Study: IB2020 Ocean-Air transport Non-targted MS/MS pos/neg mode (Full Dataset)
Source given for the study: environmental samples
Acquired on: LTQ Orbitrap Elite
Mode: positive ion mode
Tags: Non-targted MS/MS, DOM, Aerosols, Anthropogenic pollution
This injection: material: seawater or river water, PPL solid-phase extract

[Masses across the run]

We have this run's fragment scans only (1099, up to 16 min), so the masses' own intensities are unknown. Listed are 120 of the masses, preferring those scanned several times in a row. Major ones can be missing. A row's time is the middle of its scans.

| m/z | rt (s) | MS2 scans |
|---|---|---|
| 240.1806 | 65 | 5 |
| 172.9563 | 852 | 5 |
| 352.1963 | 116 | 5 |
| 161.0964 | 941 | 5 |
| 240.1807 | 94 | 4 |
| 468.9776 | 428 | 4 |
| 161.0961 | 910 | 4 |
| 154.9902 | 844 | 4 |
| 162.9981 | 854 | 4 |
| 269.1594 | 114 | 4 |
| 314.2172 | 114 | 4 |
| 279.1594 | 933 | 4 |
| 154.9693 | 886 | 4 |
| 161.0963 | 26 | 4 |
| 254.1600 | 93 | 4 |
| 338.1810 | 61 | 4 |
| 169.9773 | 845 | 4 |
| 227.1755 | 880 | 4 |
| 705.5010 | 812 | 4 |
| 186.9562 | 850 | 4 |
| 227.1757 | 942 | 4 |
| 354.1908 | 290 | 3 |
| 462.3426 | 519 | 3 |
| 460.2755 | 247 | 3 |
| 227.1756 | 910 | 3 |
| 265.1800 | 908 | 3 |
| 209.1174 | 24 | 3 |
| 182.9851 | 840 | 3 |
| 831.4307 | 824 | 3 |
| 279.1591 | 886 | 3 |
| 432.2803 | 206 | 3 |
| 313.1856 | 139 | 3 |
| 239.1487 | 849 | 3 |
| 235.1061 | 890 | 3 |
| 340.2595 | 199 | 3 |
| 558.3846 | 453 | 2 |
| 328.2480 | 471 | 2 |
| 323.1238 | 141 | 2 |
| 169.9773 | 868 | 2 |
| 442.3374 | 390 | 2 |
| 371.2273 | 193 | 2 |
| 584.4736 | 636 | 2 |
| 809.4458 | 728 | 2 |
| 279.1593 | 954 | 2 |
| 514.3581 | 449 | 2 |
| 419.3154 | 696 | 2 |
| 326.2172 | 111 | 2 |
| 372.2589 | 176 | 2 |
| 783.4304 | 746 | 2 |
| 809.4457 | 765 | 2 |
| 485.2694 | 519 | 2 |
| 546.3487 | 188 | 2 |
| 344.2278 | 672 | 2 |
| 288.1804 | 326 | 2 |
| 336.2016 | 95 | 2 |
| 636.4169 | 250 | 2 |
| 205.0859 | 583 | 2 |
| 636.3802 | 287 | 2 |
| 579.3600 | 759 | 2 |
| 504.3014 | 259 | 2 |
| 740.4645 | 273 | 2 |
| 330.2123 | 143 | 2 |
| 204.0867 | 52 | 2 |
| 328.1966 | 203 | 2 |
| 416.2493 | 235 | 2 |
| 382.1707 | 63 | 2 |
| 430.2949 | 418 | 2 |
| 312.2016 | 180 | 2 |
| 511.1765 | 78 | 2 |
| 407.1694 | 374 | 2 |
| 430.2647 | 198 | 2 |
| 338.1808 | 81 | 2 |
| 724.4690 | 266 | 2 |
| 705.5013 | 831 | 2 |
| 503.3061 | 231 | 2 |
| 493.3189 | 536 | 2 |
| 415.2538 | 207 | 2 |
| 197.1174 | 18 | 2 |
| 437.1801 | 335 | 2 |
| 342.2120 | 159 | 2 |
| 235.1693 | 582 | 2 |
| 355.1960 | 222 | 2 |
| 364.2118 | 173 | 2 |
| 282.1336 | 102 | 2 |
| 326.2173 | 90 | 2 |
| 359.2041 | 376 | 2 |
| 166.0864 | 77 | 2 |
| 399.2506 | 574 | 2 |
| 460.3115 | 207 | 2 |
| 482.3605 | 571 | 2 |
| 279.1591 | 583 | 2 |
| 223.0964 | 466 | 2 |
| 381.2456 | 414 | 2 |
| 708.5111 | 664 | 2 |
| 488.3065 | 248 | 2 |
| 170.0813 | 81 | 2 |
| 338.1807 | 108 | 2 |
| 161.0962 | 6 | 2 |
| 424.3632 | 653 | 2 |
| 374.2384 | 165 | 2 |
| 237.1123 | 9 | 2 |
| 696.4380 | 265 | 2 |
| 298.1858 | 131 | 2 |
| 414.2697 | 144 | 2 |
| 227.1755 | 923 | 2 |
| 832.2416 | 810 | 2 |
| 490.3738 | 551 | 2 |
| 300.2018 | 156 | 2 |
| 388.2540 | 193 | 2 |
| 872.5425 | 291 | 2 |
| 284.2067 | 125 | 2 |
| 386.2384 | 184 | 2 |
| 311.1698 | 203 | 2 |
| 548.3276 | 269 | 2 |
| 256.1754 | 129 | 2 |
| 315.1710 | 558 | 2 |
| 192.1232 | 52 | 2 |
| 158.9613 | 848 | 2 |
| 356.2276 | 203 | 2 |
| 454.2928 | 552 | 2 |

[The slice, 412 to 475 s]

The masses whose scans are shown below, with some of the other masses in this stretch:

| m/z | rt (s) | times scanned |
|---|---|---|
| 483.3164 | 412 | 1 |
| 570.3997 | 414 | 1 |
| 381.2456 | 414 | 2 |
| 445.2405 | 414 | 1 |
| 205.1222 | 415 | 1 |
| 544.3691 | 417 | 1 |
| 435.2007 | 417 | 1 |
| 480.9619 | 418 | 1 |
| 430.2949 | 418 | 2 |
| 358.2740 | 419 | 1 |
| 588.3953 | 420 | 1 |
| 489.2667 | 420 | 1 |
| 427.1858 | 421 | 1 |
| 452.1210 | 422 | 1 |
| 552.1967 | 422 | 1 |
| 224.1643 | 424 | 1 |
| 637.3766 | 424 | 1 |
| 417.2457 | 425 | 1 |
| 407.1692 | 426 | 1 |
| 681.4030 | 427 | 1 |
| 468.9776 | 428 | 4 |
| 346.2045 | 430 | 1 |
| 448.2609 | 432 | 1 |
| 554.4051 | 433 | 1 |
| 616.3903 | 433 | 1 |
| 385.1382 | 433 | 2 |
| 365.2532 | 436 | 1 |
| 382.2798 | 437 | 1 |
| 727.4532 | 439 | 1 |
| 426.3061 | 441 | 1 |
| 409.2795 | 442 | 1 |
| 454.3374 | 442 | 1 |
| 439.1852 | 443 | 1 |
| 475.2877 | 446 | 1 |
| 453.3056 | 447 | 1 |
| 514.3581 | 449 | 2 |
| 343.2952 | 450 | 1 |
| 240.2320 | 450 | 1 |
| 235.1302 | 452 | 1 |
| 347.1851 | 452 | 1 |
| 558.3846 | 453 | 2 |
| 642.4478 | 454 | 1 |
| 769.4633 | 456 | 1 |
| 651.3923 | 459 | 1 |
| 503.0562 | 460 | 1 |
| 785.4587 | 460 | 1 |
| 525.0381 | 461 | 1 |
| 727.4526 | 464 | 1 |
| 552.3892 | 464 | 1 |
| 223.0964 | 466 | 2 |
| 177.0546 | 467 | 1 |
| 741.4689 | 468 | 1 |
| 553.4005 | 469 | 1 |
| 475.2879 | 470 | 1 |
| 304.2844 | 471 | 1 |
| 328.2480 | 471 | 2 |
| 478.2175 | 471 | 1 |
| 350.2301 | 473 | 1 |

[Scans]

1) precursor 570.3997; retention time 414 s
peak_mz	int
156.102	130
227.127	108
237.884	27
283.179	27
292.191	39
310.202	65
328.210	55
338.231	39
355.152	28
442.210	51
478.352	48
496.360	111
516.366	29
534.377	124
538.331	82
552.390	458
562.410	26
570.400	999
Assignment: Ion C31H56NO8+, likely [M+H]+ of C31H55NO8; structure open.

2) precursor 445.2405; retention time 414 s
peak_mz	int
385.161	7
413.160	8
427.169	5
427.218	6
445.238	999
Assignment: Best ion formula, uncertain: C20H38NaO9+. This ion alone may not settle the call.

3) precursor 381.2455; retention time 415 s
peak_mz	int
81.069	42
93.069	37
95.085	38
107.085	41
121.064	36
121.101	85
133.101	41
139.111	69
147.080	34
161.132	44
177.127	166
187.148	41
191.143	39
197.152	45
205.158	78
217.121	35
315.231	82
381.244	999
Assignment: Ranked ion formulas (unconfirmed): C22H37O3S+, score 0.53. Under C22H37O3S+: peaks explained: 315.231 C21H31O2+, 217.121 C14H17O2+, 205.158 C14H21O+, 197.152 C12H21O2+, 191.143 C13H19O+, 187.148 C14H19+, 177.127 C12H17O+, 161.132 C12H17+, 147.080 C10H11O+, 139.111 C9H15O+, 133.101 C10H13+, 121.101 C9H13+, 121.064 C8H9O+, 107.085 C8H11+, 95.085 C7H11+, 93.069 C7H9+, 81.069 C6H9+. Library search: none.

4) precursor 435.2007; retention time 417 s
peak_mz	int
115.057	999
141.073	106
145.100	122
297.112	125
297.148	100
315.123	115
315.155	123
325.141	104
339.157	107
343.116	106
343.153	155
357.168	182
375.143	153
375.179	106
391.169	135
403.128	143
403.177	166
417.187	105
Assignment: Best ion formula, uncertain: C23H31O8+. A better scan would help confirm this.

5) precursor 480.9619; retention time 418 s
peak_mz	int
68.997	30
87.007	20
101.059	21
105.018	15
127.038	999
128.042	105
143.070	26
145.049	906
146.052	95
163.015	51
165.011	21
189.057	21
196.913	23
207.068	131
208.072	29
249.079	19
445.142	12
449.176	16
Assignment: Fragments with one fitting formula: 145.049 C6H9O4+, 127.038 C6H7O3+. Formula: undetermined. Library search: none.

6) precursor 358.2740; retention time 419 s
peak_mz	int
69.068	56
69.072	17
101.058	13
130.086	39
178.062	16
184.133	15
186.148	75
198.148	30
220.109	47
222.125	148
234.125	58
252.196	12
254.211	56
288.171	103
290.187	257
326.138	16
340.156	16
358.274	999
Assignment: Best ion formula, uncertain: C23H36NO2+. A better scan would help confirm this.

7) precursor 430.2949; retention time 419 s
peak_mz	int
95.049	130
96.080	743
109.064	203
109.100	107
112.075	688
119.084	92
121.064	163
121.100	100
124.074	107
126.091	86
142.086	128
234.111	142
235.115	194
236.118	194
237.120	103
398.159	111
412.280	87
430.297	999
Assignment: Ranked ion formulas (unconfirmed): C26H40NO4+, score 0.69. The first would be C26H39NO4 as [M+H]+. Under C26H40NO4+: fragments: 234.111 C13H16NO3+, 142.086 C7H12NO2+, 126.091 C7H12NO+, 124.074 C7H10NO+, 121.100 C9H13+, 121.064 C8H9O+, 119.084 C9H11+, 112.075 C6H10NO+, 109.100 C8H13+, 109.064 C7H9O+, 96.080 C6H10N+, 95.049 C6H7O+. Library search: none.

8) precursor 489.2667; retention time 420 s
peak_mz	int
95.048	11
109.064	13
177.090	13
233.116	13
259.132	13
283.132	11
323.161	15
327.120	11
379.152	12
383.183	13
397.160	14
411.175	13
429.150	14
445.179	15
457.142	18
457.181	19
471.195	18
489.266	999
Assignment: The ion is C22H42NaO10+. This ion alone may not settle the call.

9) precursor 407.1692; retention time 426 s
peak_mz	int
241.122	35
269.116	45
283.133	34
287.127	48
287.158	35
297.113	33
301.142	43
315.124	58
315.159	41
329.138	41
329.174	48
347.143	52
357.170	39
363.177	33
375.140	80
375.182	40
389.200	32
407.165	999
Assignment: Mass differences fit CO2 to 363.177. Formula: undetermined. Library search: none.

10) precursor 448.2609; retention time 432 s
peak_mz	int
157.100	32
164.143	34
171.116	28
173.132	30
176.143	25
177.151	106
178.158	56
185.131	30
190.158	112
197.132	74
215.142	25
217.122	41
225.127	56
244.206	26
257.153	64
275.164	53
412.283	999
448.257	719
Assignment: Best ion formula, uncertain: C26H39ClNO3+.
Peak assignments: 177.151: C12H19N+• | 178.158: C12H20N+ | 190.158: C13H20N+ | 197.132: C15H17+ | 217.122: C14H17O2+ | 225.127: C16H17O+ | 257.153: C17H21O2+ (loss of C9H18ClNO) | 275.164: C17H23O3+ (loss of C9H16ClN) | 412.283: C26H38NO3+ (loss of HCl) | 448.257: C26H39ClNO3+ (precursor)

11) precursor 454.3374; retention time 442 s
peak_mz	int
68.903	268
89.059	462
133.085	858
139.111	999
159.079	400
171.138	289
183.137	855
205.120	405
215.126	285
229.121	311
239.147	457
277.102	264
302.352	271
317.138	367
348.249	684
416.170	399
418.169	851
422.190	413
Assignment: The ion is C22H48NO8+. This ion alone may not settle the call.

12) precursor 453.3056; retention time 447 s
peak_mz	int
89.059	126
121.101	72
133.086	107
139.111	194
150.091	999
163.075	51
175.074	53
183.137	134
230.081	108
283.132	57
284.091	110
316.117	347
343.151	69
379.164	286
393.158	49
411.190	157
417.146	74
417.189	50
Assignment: The ion is C22H45O9+. A better scan would help confirm this. Much of the strong signal is not assigned to this ion.

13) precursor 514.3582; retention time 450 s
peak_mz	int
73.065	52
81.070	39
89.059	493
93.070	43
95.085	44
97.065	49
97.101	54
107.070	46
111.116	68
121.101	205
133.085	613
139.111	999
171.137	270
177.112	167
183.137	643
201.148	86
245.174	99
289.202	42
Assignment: Ion C24H52NO10+, likely [M+NH4]+ of C24H48O10; structure open. Likely class: Fatty Acyls.
Possible structures for C24H48O10 [M+NH4]+ (probability): 10% COC(=O)CCCCCCCCOCCOCCOCCOCCOCCOCCOCCO (in silico) | 90% other
Peak assignments: 73.065: C4H9O+ | 89.059: C4H9O2+ | 93.070: C7H9+ | 95.085: C7H11+ | 97.065: C6H9O+ | 97.101: C7H13+ | 107.070: C4H11O3+ | 111.116: C8H15+ | 121.101: C9H13+ | 133.085: C6H13O3+ | 139.111: C9H15O+ | 171.137: C10H19O2+ | 177.112: C8H17O4+ | 183.137: C11H19O2+ | 201.148: C11H21O3+ | 245.174: C13H25O4+

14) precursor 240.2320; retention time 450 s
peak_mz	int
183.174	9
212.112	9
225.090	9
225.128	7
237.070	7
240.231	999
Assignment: Best ion formula, uncertain: C15H30NO+. Possibly formed in the source.

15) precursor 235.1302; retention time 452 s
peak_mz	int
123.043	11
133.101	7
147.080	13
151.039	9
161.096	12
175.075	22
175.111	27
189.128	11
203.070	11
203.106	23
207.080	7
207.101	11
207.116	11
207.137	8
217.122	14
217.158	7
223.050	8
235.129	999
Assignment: Best ion formula, uncertain: C12H20NaO3+.

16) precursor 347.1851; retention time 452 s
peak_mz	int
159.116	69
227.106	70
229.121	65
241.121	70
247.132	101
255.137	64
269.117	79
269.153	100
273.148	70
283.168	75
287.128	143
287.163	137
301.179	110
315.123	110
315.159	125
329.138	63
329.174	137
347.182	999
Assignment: Mass differences fit H2O to 329.174, CH4O to 315.159, CH2O2 to 301.179, C2H4O2 to 287.163. Fragments with one fitting formula: 159.116 C12H15+. Formula: undetermined. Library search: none.

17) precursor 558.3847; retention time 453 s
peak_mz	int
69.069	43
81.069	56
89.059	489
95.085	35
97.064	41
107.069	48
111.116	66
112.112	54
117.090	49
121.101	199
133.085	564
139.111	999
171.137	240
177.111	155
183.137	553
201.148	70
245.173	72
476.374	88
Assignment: Ion C26H56NO11+, likely [M+NH4]+ of C26H52O11; structure open. Likely class: Fatty Acyls.
Possible structures for C26H52O11 [M+NH4]+ (probability): 14% COC(=O)CCCCCCCCOCCOCCOCCOCCOCCOCCOCCOCCO (in silico) | 86% other
Peak assignments: 69.069: C5H9+ | 81.069: C6H9+ | 89.059: C4H9O2+ | 97.064: C6H9O+ | 107.069: C4H11O3+ | 111.116: C8H15+ | 117.090: C6H13O2+ | 121.101: C9H13+ | 133.085: C6H13O3+ | 139.111: C9H15O+ | 171.137: C10H19O2+ | 177.111: C8H17O4+ | 183.137: C11H19O2+ | 201.148: C11H21O3+ | 245.173: C13H25O4+

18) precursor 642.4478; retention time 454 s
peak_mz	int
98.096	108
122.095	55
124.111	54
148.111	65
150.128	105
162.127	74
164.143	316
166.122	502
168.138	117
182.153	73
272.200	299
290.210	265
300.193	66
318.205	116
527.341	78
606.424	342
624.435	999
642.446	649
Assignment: Best ion formula, uncertain: C37H60N3O6+.
Peak assignments: 98.096: C6H12N+ | 122.095: C8H12N+ | 124.111: C8H14N+ | 148.111: C10H14N+ | 150.128: C10H16N+ | 162.127: C11H16N+ | 164.143: C11H18N+ | 166.122: C10H16NO+ | 168.138: C10H18NO+ | 182.153: C11H20NO+ | 272.200: C18H26NO+ | 290.210: C18H28NO2+ | 318.205: C19H28NO3+ | 606.424: C37H56N3O4+ (loss of 2 H2O) | 624.435: C37H58N3O5+ (loss of H2O) | 642.446: C37H60N3O6+ (precursor)

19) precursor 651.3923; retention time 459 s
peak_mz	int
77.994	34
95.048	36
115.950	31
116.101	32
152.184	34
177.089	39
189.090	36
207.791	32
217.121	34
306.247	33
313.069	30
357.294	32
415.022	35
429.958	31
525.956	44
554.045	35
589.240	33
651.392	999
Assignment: The ion is C30H60NaO13+. This ion alone may not settle the call.

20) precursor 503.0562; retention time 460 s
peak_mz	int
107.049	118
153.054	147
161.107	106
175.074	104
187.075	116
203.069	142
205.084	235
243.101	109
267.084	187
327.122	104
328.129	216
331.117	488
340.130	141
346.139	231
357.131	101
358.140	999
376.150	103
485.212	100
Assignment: Fragments with one fitting formula: 161.107 C10H13N2+, 153.054 C8H9O3+, 107.049 C7H7O+. Formula: undetermined. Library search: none.

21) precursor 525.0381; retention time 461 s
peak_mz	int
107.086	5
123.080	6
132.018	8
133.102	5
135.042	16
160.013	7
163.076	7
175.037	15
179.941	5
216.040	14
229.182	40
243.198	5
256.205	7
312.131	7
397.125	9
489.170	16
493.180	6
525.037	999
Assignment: Fragments with one fitting formula: 123.080 C8H11O+. Formula: undetermined. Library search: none.

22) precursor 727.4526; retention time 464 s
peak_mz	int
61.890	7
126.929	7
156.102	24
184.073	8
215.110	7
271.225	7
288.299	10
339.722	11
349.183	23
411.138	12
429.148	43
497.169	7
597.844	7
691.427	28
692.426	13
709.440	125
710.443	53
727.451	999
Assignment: Ion C41H63N2O9+, likely [M+H]+ of C41H62N2O9; structure open. A better scan would help confirm this.
Peak assignments: 156.102: C8H14NO2+ | 271.225: C16H31O3+ | 411.138: C18H23N2O9+ | 691.427: C41H59N2O7+ (loss of 2 H2O) | 709.440: C41H61N2O8+ (loss of H2O) | 727.451: C41H63N2O9+ (precursor)

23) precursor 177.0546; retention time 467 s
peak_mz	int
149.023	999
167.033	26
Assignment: Tentatively Monoethyl phthalate, CCOC(=O)c1ccccc1C(=O)O (C10H10O4, [M+H-H2O]+).
Possible structures for C10H10O4 [M+H-H2O]+ (probability): 63% Monoethyl phthalate, CCOC(=O)c1ccccc1C(=O)O | 37% other
Peak assignments: 149.023: C8H5O3+ (loss of C2H4)

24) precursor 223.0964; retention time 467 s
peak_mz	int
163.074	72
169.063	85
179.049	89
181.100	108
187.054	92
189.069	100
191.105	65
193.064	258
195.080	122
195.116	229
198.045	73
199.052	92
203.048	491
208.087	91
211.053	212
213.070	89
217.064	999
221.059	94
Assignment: The ion is C12H15O4+. A better scan would help confirm this.

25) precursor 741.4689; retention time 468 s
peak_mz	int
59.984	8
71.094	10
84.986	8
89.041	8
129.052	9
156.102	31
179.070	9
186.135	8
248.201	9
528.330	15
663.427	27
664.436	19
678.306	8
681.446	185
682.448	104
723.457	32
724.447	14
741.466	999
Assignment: Best ion formula, uncertain: C45H66NaO7+. A better scan would help confirm this.
Peak assignments: 129.052: C4H10NaO3+ | 179.070: C10H11O3+ | 681.446: C43H62NaO5+ (loss of C2H4O2) | 723.457: C45H64NaO6+ (loss of H2O) | 741.466: C45H66NaO7+ (precursor)

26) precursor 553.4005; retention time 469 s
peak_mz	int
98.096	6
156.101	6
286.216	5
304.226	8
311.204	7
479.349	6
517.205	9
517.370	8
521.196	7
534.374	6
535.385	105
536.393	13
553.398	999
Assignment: Best ion formula, uncertain: C34H53N2O4+.

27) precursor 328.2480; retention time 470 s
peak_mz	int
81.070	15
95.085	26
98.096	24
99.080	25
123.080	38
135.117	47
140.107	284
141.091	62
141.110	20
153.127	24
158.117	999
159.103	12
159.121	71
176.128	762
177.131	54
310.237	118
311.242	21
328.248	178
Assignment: [M+H]+ of C18H33NO4; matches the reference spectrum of CC(C)CC1NC(=O)CCCCCCCC(C)OC(=O)CC1O.
Peak assignments: 123.080: C8H11O+ | 135.117: C10H15+ (loss of C8H19NO4) | 140.107: C8H14NO+ (loss of C10H20O3) | 158.117: C8H16NO2+ (loss of C10H18O2) | 176.128: C8H18NO3+ (loss of C10H16O) | 310.237: C18H32NO3+ (loss of H2O) | 328.248: C18H34NO4+ (precursor)

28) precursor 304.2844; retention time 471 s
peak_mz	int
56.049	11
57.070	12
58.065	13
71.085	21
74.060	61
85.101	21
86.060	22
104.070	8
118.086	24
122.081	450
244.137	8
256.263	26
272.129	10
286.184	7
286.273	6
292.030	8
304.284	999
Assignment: The ion is C17H38NO3+.
Peak assignments: 71.085: C5H11+ | 74.060: C3H8NO+ | 85.101: C6H13+ | 86.060: C4H8NO+ | 118.086: C5H12NO2+ (loss of C12H26O) | 122.081: C4H12NO3+ (loss of C13H26) | 256.263: C16H34NO+ (loss of CH4O2) | 304.284: C17H38NO3+ (precursor)

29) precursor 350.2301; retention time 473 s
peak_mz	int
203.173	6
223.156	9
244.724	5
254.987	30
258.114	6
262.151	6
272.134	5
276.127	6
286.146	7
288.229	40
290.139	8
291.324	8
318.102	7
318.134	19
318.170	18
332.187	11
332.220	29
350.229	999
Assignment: Comes out with scan 27, and together they fit one molecule, C18H33NO4, as [M+H]+ there and [M+Na]+ here. That would make the ion C18H33NNaO4+.

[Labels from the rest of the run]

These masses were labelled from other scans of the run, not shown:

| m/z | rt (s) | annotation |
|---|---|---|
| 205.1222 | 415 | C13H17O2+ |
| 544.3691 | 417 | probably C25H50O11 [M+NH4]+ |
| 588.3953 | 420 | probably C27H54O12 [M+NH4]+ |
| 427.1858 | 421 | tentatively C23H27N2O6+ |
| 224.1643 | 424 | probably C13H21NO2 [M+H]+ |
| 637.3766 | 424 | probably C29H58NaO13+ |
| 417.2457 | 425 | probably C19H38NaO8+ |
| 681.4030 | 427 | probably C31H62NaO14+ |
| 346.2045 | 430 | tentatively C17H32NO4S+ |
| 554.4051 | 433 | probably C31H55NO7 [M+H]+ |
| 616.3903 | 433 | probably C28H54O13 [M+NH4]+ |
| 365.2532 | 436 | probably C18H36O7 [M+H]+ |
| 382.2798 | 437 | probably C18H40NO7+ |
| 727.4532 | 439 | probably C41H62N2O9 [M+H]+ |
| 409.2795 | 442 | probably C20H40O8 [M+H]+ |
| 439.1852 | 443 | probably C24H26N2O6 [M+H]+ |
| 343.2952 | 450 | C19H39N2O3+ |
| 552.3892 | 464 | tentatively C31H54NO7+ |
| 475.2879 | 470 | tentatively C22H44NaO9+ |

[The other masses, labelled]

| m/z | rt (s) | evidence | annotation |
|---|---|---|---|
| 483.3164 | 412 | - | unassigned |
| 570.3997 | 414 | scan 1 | probably C31H55NO8 [M+H]+ |
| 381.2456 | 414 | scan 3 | unassigned |
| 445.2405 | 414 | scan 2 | tentatively C20H38NaO9+ |
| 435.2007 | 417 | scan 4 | tentatively C23H31O8+ |
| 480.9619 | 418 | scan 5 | unassigned |
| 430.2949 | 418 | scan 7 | unassigned |
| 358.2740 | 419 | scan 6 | tentatively C23H36NO2+ |
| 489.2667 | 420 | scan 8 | probably C22H42NaO10+ |
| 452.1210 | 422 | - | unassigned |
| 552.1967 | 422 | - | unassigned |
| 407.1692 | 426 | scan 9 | unassigned |
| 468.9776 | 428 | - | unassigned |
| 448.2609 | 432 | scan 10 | tentatively C26H39ClNO3+ |
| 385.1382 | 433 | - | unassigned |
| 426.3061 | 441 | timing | probably [M+NH4]+ of the molecule that gives 409.2795 (C20H40O8) |
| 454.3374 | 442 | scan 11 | probably C22H48NO8+ |
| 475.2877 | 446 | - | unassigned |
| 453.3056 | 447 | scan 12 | probably C22H45O9+ (the spectrum may be mixed) |
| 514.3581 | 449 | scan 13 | probably C24H48O10 [M+NH4]+ |
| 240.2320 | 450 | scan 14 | tentatively C15H30NO+ |
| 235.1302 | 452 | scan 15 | tentatively C12H20NaO3+ |
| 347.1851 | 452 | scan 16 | unassigned |
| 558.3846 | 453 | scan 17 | probably C26H52O11 [M+NH4]+ |
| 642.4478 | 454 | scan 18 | tentatively C37H60N3O6+ |
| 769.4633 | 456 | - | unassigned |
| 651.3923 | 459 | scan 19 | probably C30H60NaO13+ |
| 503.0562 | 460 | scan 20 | unassigned |
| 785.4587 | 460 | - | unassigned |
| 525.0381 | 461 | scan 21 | unassigned |
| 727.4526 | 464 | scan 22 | probably C41H62N2O9 [M+H]+ |
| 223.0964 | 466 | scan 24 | probably C12H15O4+ |
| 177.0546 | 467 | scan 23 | tentatively Monoethyl phthalate, C10H10O4 [M+H-H2O]+, usually a lab contaminant |
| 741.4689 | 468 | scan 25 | tentatively C45H66NaO7+ |
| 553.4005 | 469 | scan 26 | tentatively C34H53N2O4+ |
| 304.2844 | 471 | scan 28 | C17H38NO3+ |
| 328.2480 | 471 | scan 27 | putatively CC(C)CC1NC(=O)CCCCCCCC(C)OC(=O)CC1O, C18H33NO4 [M+H]+ |
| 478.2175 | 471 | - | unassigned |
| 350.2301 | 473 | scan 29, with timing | probably [M+Na]+ of the molecule that gives 328.2480 (putatively CC(C)CC1NC(=O)CCCCCCCC(C)OC(=O)CC1O) |

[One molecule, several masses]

- At 442 s, 2 masses probably come from one molecule, C20H40O8: 409.2795 [M+H]+ and 426.3061 [M+NH4]+.
- At 471 s, 2 masses probably come from one molecule, putatively CC(C)CC1NC(=O)CCCCCCCC(C)OC(=O)CC1O (C18H33NO4): 328.2480 [M+H]+ and 350.2301 [M+Na]+.